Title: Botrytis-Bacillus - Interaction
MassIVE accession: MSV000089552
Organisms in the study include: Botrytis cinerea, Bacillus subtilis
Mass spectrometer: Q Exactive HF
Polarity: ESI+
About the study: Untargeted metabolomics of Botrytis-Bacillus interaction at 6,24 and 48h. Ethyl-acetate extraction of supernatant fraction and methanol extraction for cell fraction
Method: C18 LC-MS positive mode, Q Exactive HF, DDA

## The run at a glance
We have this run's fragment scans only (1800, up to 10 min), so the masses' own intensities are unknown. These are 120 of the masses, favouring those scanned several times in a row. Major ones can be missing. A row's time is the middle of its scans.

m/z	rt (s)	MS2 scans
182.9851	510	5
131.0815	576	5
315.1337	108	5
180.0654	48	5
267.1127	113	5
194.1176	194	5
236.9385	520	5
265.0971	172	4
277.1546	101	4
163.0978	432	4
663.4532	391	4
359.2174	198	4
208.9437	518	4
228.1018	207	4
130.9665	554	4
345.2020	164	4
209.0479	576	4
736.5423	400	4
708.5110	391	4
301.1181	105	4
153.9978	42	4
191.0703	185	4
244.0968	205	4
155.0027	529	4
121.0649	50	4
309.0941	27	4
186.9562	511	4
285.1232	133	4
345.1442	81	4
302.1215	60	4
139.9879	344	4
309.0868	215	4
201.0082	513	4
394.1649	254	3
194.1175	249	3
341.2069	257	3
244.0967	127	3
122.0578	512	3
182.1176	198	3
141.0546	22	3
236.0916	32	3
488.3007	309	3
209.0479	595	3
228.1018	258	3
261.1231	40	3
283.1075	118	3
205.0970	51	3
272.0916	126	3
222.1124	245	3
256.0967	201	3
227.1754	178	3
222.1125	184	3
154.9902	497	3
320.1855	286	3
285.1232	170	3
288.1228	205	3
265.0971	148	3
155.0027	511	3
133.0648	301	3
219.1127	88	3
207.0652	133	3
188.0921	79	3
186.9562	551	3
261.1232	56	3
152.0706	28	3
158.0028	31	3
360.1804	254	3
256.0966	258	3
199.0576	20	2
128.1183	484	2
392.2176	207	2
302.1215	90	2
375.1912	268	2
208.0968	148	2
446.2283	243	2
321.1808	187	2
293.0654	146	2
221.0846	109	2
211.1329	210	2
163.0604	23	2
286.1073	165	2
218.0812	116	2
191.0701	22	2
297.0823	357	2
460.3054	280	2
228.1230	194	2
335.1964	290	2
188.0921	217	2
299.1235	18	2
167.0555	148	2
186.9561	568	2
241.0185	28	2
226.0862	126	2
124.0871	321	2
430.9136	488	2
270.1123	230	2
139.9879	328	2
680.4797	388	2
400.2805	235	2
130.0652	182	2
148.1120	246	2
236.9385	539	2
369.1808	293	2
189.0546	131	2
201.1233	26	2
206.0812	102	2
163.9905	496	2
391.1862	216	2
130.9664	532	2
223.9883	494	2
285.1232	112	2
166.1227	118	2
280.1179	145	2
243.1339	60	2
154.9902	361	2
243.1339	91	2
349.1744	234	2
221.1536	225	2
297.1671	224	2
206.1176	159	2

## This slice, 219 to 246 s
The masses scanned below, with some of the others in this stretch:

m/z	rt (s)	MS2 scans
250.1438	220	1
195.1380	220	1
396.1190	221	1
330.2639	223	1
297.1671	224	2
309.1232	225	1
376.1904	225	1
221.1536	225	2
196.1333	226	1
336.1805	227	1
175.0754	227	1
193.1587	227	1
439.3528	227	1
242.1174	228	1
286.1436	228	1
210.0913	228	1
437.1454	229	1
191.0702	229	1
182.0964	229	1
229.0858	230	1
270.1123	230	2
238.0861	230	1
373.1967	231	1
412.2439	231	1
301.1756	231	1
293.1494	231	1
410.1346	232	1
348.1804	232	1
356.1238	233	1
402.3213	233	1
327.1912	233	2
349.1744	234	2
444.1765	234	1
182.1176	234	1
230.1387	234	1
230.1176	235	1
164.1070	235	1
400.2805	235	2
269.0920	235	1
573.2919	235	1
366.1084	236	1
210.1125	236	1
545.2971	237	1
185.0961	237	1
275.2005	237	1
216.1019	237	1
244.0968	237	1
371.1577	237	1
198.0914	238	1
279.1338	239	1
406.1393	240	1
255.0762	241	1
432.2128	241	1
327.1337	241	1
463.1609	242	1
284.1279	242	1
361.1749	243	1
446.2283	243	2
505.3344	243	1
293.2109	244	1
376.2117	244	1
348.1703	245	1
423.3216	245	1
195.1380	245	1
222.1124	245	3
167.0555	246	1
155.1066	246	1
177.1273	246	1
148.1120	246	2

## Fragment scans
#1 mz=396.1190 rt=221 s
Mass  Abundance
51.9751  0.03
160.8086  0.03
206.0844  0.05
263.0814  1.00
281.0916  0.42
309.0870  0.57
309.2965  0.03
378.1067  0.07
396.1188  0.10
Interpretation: Ion C20H18N3O6+, likely [M+H]+ of C20H17N3O6; structure open.
Peak assignments:
263.0814: C16H11N2O2+ loss of C4H7NO4
281.0916: C16H13N2O3+ loss of C4H5NO3
309.0870: C17H13N2O4+ loss of C3H5NO2
396.1188: C20H18N3O6+ (precursor)
Ranked candidates for C20H17N3O6 [M+H]+:
O=C(NC(CO)C(=O)O)c1cc2c([nH]c3ccccc32)c(-c2ccc(CO)o2)n1 (in silico): 0.20
none of these: 0.80

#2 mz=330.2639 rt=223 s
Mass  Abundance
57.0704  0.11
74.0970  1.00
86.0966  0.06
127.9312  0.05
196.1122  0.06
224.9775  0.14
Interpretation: Ion formula C18H36NO4+; adduct and structure open.
Peak assignments:
57.0704: C4H9+
74.0970: C4H12N+
86.0966: C5H12N+

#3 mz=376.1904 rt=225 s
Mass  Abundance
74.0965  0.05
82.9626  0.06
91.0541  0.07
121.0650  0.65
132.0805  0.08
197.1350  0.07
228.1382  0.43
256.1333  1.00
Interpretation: Best ion formula, uncertain: C24H26NO3+.
Peak assignments:
74.0965: C4H12N+
91.0541: C7H7+
121.0650: C8H9O+
132.0805: C9H10N+
228.1382: C15H18NO+ loss of C9H8O2
256.1333: C16H18NO2+ loss of C8H8O

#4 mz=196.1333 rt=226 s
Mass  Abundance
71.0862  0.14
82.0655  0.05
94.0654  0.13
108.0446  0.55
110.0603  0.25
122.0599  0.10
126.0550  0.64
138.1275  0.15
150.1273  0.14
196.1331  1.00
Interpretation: Ion formula C11H18NO2+; adduct and structure open.
Peak assignments:
71.0862: C5H11+ loss of C6H7NO2
82.0655: C5H8N+ loss of C6H10O2
94.0654: C6H8N+ loss of C5H10O2
108.0446: C6H6NO+ loss of C5H12O
110.0603: C6H8NO+ loss of C5H10O
122.0599: C7H8NO+ loss of C4H10O
126.0550: C6H8NO2+ loss of C5H10
138.1275: C9H16N+ loss of C2H2O2
150.1273: C10H16N+ loss of CH2O2
196.1331: C11H18NO2+ (precursor)

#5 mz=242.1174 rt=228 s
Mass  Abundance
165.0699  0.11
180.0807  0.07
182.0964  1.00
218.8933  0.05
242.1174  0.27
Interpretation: Ion formula C15H16NO2+; adduct and structure open.
Peak assignments:
165.0699: C13H9+ loss of C2H7NO2
180.0807: C13H10N+ loss of C2H6O2
182.0964: C13H12N+ loss of C2H4O2
242.1174: C15H16NO2+ (precursor)

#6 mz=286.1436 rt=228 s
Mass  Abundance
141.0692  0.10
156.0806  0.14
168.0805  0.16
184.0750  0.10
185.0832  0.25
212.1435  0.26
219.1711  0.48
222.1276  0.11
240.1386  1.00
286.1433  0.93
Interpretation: Ion formula C17H20NO3+; adduct and structure open.
Peak assignments:
141.0692: C11H9+ loss of C6H11NO3
156.0806: C11H10N+ loss of C6H10O3
168.0805: C12H10N+ loss of C5H10O3
184.0750: C12H10NO+ loss of C5H10O2
185.0832: C12H11NO+•
212.1435: C15H18N+ loss of C2H2O3
222.1276: C16H16N+ loss of CH2O2 + H2O
240.1386: C16H18NO+ loss of CH2O2
286.1433: C17H20NO3+ (precursor)

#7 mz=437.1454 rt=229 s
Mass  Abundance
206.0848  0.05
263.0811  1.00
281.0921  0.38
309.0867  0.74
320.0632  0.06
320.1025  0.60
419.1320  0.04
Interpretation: Ion C22H21N4O6+, likely [M+H]+ of C22H20N4O6; structure open.
Peak assignments:
263.0811: C16H11N2O2+ loss of C6H10N2O4
281.0921: C16H13N2O3+ loss of C6H8N2O3
309.0867: C17H13N2O4+ loss of C5H8N2O2
320.1025: C18H14N3O3+ loss of C4H7NO3

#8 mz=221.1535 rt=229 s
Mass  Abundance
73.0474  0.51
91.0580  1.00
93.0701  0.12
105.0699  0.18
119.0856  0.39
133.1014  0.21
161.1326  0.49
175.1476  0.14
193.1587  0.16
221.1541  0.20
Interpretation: Ion formula C14H21O2+; adduct and structure open. A better scan would help confirm this.
Peak assignments:
93.0701: C7H9+ loss of C7H12O2
105.0699: C8H9+ loss of C6H12O2
119.0856: C9H11+ loss of C5H10O2
133.1014: C10H13+ loss of C4H8O2
161.1326: C12H17+ loss of C2H4O2
175.1476: C13H19+ loss of CH2O2
193.1587: C13H21O+ loss of CO
221.1541: C14H21O2+ (precursor)

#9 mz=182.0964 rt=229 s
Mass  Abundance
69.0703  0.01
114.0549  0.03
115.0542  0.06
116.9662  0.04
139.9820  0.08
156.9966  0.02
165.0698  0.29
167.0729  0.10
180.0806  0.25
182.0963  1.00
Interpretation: Ion formula C13H12N+; adduct and structure open.
Peak assignments:
115.0542: C9H7+ loss of C4H5N
165.0698: C13H9+ loss of NH3
167.0729: C12H9N+•
182.0963: C13H12N+ (precursor)

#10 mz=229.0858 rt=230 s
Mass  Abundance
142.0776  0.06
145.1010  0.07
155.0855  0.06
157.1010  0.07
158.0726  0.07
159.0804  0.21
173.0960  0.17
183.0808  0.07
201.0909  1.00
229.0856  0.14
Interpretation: Ion formula C14H13O3+; adduct and structure open.
Peak assignments:
145.1010: C11H13+ loss of C3O3
155.0855: C12H11+ loss of C2H2O3
157.1010: C12H13+ loss of C2O3
159.0804: C11H11O+ loss of C3H2O2
173.0960: C12H13O+ loss of C2O2
183.0808: C13H11O+ loss of CH2O2
201.0909: C13H13O2+ loss of CO
229.0856: C14H13O3+ (precursor)

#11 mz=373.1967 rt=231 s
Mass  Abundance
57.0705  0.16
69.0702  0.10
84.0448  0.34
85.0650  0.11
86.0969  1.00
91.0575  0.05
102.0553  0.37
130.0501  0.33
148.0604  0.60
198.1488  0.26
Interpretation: Ion C17H29N2O7+, likely [M+H]+ of C17H28N2O7; structure open. Class: Carboxylic acids and derivatives.
Peak assignments:
57.0705: C4H9+
69.0702: C5H9+
84.0448: C4H6NO+
85.0650: C5H9O+
86.0969: C5H12N+
102.0553: C4H8NO2+
130.0501: C5H8NO3+
148.0604: C5H10NO4+
198.1488: C11H20NO2+ loss of C6H9NO5

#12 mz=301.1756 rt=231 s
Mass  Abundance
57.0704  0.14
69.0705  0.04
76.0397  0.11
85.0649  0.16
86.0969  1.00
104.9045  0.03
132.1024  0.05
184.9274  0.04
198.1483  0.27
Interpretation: Ion C14H25N2O5+, likely [M+H]+ of C14H24N2O5; structure open. Class: Carboxylic acids and derivatives.
Peak assignments:
57.0704: C4H9+
76.0397: C2H6NO2+
85.0649: C5H9O+
86.0969: C5H12N+
132.1024: C6H14NO2+ loss of C8H11NO3
198.1483: C11H20NO2+ loss of C3H5NO3

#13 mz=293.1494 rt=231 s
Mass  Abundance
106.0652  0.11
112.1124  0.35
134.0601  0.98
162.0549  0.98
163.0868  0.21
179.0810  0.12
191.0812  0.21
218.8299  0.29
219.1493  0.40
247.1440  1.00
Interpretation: Ion C15H21N2O4+, likely [M+H]+ of C15H20N2O4; structure open. Class: Carboxylic acids and derivatives.
Peak assignments:
106.0652: C7H8N+ loss of C8H13NO4
112.1124: C7H14N+ loss of C8H7NO4
134.0601: C8H8NO+ loss of C7H13NO3
162.0549: C9H8NO2+ loss of C6H13NO2
163.0868: C9H11N2O+ loss of C6H10O3
179.0810: C9H11N2O2+ loss of C6H10O2
191.0812: C10H11N2O2+ loss of C5H10O2
219.1493: C13H19N2O+ loss of C2H2O3
247.1440: C14H19N2O2+ loss of CH2O2

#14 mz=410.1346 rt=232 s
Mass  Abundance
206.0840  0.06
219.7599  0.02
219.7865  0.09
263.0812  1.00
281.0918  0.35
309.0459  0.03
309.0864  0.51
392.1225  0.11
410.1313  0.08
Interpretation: Ion C21H20N3O6+, likely [M+H]+ of C21H19N3O6; structure open.
Peak assignments:
263.0812: C16H11N2O2+ loss of C5H9NO4
281.0918: C16H13N2O3+ loss of C5H7NO3
410.1313: C21H20N3O6+ (precursor)
Ranked candidates for C21H19N3O6 [M+H]+:
CC(O)C(NC(=O)c1cc2c([nH]c3ccccc32)c(-c2ccc(CO)o2)n1)C(=O)O (in silico): 0.16
none of these: 0.84

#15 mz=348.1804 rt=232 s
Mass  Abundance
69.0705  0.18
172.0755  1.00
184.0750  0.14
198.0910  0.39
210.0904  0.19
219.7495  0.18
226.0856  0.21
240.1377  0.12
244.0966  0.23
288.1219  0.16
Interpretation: Ion formula C19H26NO5+; adduct and structure open.
Peak assignments:
69.0705: C5H9+
172.0755: C11H10NO+ loss of C8H16O4
184.0750: C12H10NO+ loss of C7H16O4
198.0910: C13H12NO+ loss of C6H14O4
240.1377: C16H18NO+ loss of C3H8O4
244.0966: C14H14NO3+ loss of C5H12O2

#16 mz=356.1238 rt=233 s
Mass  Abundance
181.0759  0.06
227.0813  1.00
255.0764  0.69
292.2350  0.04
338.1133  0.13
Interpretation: Ion C18H18N3O5+, likely [M+H]+ of C18H17N3O5; structure open.
Peak assignments:
181.0759: C12H9N2+ loss of C6H9NO5
227.0813: C13H11N2O2+ loss of C5H7NO3
255.0764: C14H11N2O3+ loss of C4H7NO2
338.1133: C18H16N3O4+ loss of H2O
Ranked candidates for C18H17N3O5 [M+H]+:
CC(=O)c1nc(C(=O)NC(C(=O)O)C(C)O)cc2c1[nH]c1ccccc12 (in silico): 0.21
none of these: 0.79

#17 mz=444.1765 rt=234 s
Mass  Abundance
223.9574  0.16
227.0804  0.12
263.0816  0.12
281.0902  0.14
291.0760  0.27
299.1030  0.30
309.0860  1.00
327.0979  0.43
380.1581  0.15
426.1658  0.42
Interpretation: Ion C22H26N3O7+, likely [M+H]+ of C22H25N3O7; structure open.
Peak assignments:
263.0816: C16H11N2O2+ loss of C6H15NO5
281.0902: C13H15NO6+•
299.1030: C16H15N2O4+ loss of C6H11NO3
327.0979: C17H15N2O5+ loss of C5H11NO2
380.1581: C18H24N2O7+•
426.1658: C22H24N3O6+ loss of H2O

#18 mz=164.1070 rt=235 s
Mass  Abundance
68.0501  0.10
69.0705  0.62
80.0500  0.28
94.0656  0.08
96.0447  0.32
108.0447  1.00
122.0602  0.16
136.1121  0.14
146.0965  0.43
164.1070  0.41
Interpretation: Ion formula C10H14NO+; adduct and structure open. May be an in-source fragment.
Peak assignments:
68.0501: C4H6N+ loss of C6H8O
69.0705: C5H9+ loss of C5H5NO
80.0500: C5H6N+ loss of C5H8O
94.0656: C6H8N+ loss of C4H6O
96.0447: C5H6NO+ loss of C5H8
108.0447: C6H6NO+ loss of C4H8
122.0602: C7H8NO+ loss of C3H6
136.1121: C9H14N+ loss of CO
146.0965: C10H12N+ loss of H2O
164.1070: C10H14NO+ (precursor)

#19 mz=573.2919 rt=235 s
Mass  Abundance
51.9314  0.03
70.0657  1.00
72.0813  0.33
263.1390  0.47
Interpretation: Ion formula C29H41N4O8+; adduct and structure open. This ion alone may not settle the call.
Peak assignments:
70.0657: C4H8N+
72.0813: C4H10N+
263.1390: C14H19N2O3+

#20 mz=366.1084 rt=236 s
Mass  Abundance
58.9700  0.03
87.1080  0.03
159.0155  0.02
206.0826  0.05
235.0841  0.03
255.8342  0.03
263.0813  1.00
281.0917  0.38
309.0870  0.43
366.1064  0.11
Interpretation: Ion C19H16N3O5+, likely [M+H]+ of C19H15N3O5; structure open.
Peak assignments:
263.0813: C16H11N2O2+ loss of C3H5NO3
281.0917: C16H13N2O3+ loss of C3H3NO2
309.0870: C17H13N2O4+ loss of C2H3NO
366.1064: C19H16N3O5+ (precursor)
Ranked candidates for C19H15N3O5 [M+H]+:
O=C(O)CNC(=O)c1cc2c([nH]c3ccccc32)c(-c2ccc(CO)o2)n1 (in silico): 0.18
none of these: 0.82

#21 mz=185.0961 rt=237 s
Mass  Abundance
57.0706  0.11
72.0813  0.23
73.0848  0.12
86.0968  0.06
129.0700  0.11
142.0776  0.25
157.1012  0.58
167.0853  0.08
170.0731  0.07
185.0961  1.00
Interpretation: Ion formula C13H13O+; adduct and structure open.
Peak assignments:
129.0700: C10H9+ loss of C3H4O
142.0776: C11H10+•
157.1012: C12H13+ loss of CO
167.0853: C13H11+ loss of H2O
170.0731: C12H10O+•
185.0961: C13H13O+ (precursor)

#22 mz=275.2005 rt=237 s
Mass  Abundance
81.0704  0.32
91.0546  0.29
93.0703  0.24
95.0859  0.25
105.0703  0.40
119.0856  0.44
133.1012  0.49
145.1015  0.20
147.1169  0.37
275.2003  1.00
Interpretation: Ion formula C18H27O2+; adduct and structure open. Class: Fatty Acyls.
Peak assignments:
81.0704: C6H9+ loss of C12H18O2
91.0546: C7H7+ loss of C11H20O2
93.0703: C7H9+ loss of C11H18O2
95.0859: C7H11+ loss of C11H16O2
105.0703: C8H9+ loss of C10H18O2
119.0856: C9H11+ loss of C9H16O2
133.1012: C10H13+ loss of C8H14O2
145.1015: C11H13+ loss of C7H14O2
147.1169: C11H15+ loss of C7H12O2
275.2003: C18H27O2+ (precursor)

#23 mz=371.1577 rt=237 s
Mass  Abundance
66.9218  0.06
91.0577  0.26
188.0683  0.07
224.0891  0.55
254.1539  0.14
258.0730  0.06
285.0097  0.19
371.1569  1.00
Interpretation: Ion C18H24N2NaO5+, likely [M+Na]+ of C18H24N2O5; structure open.
Peak assignments:
188.0683: C9H11NNaO2+ loss of C9H13NO3
224.0891: C9H15NNaO4+ loss of C9H9NO
254.1539: C17H20NO+ loss of CH4NNaO4
371.1569: C18H24N2NaO5+ (precursor)

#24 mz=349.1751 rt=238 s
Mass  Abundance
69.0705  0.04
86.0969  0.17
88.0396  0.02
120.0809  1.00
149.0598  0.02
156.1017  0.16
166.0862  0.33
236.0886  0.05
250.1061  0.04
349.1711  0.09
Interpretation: Comes out with scan 23, and the two masses fit one molecule, C18H24N2O5, as [M+Na]+ there and [M+H]+ here. That would make the ion C18H25N2O5+.
Peak assignments:
69.0705: C5H9+
86.0969: C5H12N+
120.0809: C8H10N+
149.0598: C9H9O2+
156.1017: C8H14NO2+ loss of C10H11NO3
166.0862: C9H12NO2+ loss of C9H13NO3

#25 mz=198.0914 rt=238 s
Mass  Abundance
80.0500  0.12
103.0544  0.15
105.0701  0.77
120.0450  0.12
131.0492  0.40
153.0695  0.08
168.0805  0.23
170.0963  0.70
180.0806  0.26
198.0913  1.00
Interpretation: Ion formula C13H12NO+; adduct and structure open.
Peak assignments:
80.0500: C5H6N+ loss of C8H6O
103.0544: C8H7+ loss of C5H5NO
105.0701: C8H9+ loss of C5H3NO
120.0450: C7H6NO+ loss of C6H6
131.0492: C9H7O+ loss of C4H5N
153.0695: C12H9+ loss of CH3NO
168.0805: C12H10N+ loss of CH2O
170.0963: C12H12N+ loss of CO
180.0806: C13H10N+ loss of H2O
198.0913: C13H12NO+ (precursor)

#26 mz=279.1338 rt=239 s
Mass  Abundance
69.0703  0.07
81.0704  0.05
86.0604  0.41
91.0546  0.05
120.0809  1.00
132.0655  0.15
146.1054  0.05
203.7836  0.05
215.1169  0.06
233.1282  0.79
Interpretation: Ion C14H19N2O4+, likely [M+H]+ of C14H18N2O4; structure open. Class: Carboxylic acids and derivatives.
Peak assignments:
69.0703: C5H9+
81.0704: C6H9+ loss of C8H10N2O4
86.0604: C4H8NO+ loss of C10H11NO3
91.0546: C7H7+ loss of C7H12N2O4
120.0809: C8H10N+ loss of C6H9NO4
132.0655: C5H10NO3+ loss of C9H9NO
233.1282: C13H17N2O2+ loss of CH2O2
Ranked candidates for C14H18N2O4 [M+H]+:
2-(2-acetamidopropanoylamino)-3-phenylpropanoic acid, CC(=O)NC(C)C(=O)NC(Cc1ccccc1)C(=O)O: 0.14
NC(Cc1ccccc1)C(=O)N1CC(O)CC1C(=O)O: 0.06
none of these: 0.80

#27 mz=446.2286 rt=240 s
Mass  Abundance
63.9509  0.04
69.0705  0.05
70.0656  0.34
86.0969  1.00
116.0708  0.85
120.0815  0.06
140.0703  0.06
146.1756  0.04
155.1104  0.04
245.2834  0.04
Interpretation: Ion C23H32N3O6+, likely [M+H]+ of C23H31N3O6; structure open.
Peak assignments:
69.0705: C5H9+
70.0656: C4H8N+
86.0969: C5H12N+
116.0708: C5H10NO2+
120.0815: C8H10N+
140.0703: C7H10NO2+

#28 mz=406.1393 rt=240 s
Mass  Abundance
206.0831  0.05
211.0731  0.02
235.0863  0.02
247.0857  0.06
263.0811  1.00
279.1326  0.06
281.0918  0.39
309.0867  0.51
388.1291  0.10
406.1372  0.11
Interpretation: Ion C22H20N3O5+, likely [M+H]+ of C22H19N3O5; structure open.
Peak assignments:
263.0811: C16H11N2O2+ loss of C6H9NO3
281.0918: C16H13N2O3+ loss of C6H7NO2
309.0867: C17H13N2O4+ loss of C5H7NO
388.1291: C22H18N3O4+ loss of H2O
406.1372: C22H20N3O5+ (precursor)
Ranked candidates for C22H19N3O5 [M+H]+:
O=C(O)C1CCCN1C(=O)c1cc2c([nH]c3ccccc32)c(-c2ccc(CO)o2)n1 (in silico): 0.21
none of these: 0.79

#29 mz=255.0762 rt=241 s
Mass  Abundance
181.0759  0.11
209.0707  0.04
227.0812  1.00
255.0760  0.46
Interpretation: Ion C14H11N2O3+, likely [M+H]+ of C14H10N2O3; structure open.
Peak assignments:
181.0759: C12H9N2+ loss of C2H2O3
227.0812: C13H11N2O2+ loss of CO
255.0760: C14H11N2O3+ (precursor)
Ranked candidates for C14H10N2O3 [M+H]+:
9H-Pyrido(3,4-b)indole-3-carboxylic acid, 1-acetyl-, CC(=O)c1nc(C(=O)O)cc2c1[nH]c1ccccc12: 0.15
O=C(O)c1cc2c([nH]c3ccccc32)c(C=CO)n1 (in silico): 0.05
5-methyl-4-oxo-1H-1,10-phenanthroline-2-carboxylic acid, Cc1cc2cccnc2c2[nH]c(C(=O)O)cc(=O)c12: 0.03
none of these: 0.77

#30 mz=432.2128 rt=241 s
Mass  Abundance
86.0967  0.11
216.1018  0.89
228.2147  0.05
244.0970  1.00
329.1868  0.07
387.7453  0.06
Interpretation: Best ion formula, uncertain: C22H30N3O6+.
Peak assignments:
86.0967: C5H12N+
216.1018: C13H14NO2+
244.0970: C14H14NO3+ loss of C8H16N2O3
329.1868: C19H25N2O3+ loss of C3H5NO3

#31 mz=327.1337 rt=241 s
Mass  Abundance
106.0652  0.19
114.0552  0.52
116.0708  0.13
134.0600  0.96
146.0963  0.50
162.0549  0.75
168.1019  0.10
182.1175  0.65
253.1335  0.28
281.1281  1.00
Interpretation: Ion C18H19N2O4+, likely [M+H]+ of C18H18N2O4; structure open. Class: Carboxylic acids and derivatives.
Peak assignments:
106.0652: C7H8N+
114.0552: C5H8NO2+
116.0708: C5H10NO2+
134.0600: C8H8NO+ loss of C10H11NO3
146.0963: C10H12N+ loss of C8H7NO4
162.0549: C9H8NO2+ loss of C9H11NO2
168.1019: C9H14NO2+ loss of C9H5NO2
253.1335: C16H17N2O+ loss of C2H2O3
281.1281: C17H17N2O2+ loss of CH2O2

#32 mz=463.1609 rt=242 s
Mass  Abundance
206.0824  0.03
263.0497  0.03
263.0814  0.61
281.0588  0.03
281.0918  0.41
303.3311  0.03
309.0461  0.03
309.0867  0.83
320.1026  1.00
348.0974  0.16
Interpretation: Ion C24H23N4O6+, likely [M+H]+ of C24H22N4O6; structure open.
Peak assignments:
263.0814: C16H11N2O2+
281.0918: C16H13N2O3+ loss of C8H10N2O3
309.0867: C17H13N2O4+ loss of C7H10N2O2
320.1026: C18H14N3O3+ loss of C6H9NO3
348.0974: C19H14N3O4+ loss of C5H9NO2
Ranked candidates for C24H22N4O6 [M+H]+:
O=C(NCC(=O)N1CCCC1C(=O)O)c1cc2c([nH]c3ccccc32)c(-c2ccc(CO)o2)n1 (in silico): 0.20
none of these: 0.80

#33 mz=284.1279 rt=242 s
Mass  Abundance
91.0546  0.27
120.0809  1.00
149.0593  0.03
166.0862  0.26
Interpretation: Level 2: C17H17NO3 | [M+H]+ | O=C(Cc1ccccc1)NC(Cc1ccccc1)C(=O)O. Class: Organic acids and derivatives > Carboxylic acids and derivatives.
Peak assignments:
91.0546: C7H7+ benzyl/tropylium
120.0809: C8H10N+ phenylalanine immonium
149.0593: C9H9O2+ from *C(Cc1ccccc1)C(=O)O
166.0862: C9H12NO2+ from *NC(Cc1ccccc1)C(=O)O

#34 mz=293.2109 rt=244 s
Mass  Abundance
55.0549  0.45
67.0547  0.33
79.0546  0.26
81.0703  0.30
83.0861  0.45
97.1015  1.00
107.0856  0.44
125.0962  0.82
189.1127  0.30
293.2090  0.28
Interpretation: Ion formula C18H29O3+; adduct and structure open. Class: Fatty Acyls.
Peak assignments:
55.0549: C4H7+
67.0547: C5H7+
79.0546: C6H7+
81.0703: C6H9+
83.0861: C6H11+
97.1015: C7H13+ loss of C11H16O3
107.0856: C8H11+ loss of C10H18O3
125.0962: C8H13O+ loss of C10H16O2
293.2090: C18H29O3+ (precursor)

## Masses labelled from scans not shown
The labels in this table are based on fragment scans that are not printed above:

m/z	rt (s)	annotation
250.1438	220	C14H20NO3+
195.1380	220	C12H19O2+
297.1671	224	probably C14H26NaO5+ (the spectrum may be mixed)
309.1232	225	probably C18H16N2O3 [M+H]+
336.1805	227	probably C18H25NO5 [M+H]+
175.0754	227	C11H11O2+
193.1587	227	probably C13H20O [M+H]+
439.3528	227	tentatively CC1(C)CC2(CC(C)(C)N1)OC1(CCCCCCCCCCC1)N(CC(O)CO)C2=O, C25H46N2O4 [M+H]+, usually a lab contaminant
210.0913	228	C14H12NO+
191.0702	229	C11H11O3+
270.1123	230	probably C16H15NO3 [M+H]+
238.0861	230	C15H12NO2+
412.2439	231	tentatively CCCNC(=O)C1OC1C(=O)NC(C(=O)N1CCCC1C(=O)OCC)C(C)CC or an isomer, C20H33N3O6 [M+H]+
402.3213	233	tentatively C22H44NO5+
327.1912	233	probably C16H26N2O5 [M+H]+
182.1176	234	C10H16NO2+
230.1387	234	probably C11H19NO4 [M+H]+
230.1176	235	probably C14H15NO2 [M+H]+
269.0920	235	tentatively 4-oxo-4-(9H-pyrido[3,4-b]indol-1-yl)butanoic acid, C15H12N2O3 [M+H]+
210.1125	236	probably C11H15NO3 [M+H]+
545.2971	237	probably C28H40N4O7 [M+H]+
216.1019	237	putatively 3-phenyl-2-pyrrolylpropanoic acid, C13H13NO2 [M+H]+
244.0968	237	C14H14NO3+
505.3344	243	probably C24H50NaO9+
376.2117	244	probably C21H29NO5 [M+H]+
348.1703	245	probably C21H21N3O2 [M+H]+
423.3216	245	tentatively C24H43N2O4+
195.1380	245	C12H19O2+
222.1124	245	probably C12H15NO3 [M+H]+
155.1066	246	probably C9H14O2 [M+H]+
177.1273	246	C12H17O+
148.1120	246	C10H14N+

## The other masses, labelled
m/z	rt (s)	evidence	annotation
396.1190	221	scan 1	probably C20H17N3O6 [M+H]+
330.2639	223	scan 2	C18H36NO4+
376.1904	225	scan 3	tentatively C24H26NO3+
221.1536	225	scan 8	probably C14H21O2+
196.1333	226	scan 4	C11H18NO2+
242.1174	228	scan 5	C15H16NO2+
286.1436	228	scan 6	C17H20NO3+
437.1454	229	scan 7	probably C22H20N4O6 [M+H]+
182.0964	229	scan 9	C13H12N+
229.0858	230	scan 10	C14H13O3+
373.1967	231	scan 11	probably C17H28N2O7 [M+H]+
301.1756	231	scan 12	probably C14H24N2O5 [M+H]+
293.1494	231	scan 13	probably C15H20N2O4 [M+H]+
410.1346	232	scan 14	probably C21H19N3O6 [M+H]+
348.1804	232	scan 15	C19H26NO5+
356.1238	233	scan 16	probably C18H17N3O5 [M+H]+
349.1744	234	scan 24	probably C18H24N2O5 [M+H]+
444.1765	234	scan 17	probably C22H25N3O7 [M+H]+
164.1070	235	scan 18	C10H14NO+
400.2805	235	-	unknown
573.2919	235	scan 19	probably C29H41N4O8+
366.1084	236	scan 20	probably C19H15N3O5 [M+H]+
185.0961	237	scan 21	C13H13O+
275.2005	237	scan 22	C18H27O2+
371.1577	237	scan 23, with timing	probably [M+Na]+ of the molecule that gives 349.1744 (C18H24N2O5)
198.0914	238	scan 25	C13H12NO+
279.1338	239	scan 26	probably C14H18N2O4 [M+H]+
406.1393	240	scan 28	probably C22H19N3O5 [M+H]+
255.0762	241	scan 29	probably C14H10N2O3 [M+H]+
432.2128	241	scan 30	tentatively C22H30N3O6+
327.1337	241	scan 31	probably C18H18N2O4 [M+H]+
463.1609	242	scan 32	probably C24H22N4O6 [M+H]+
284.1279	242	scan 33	putatively O=C(Cc1ccccc1)NC(Cc1ccccc1)C(=O)O, C17H17NO3 [M+H]+
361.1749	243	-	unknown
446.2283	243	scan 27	probably C23H31N3O6 [M+H]+
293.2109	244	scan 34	C18H29O3+
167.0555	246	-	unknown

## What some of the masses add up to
- At 234 s, 2 masses probably come from one molecule, C18H24N2O5: 349.1744 [M+H]+ and 371.1577 [M+Na]+.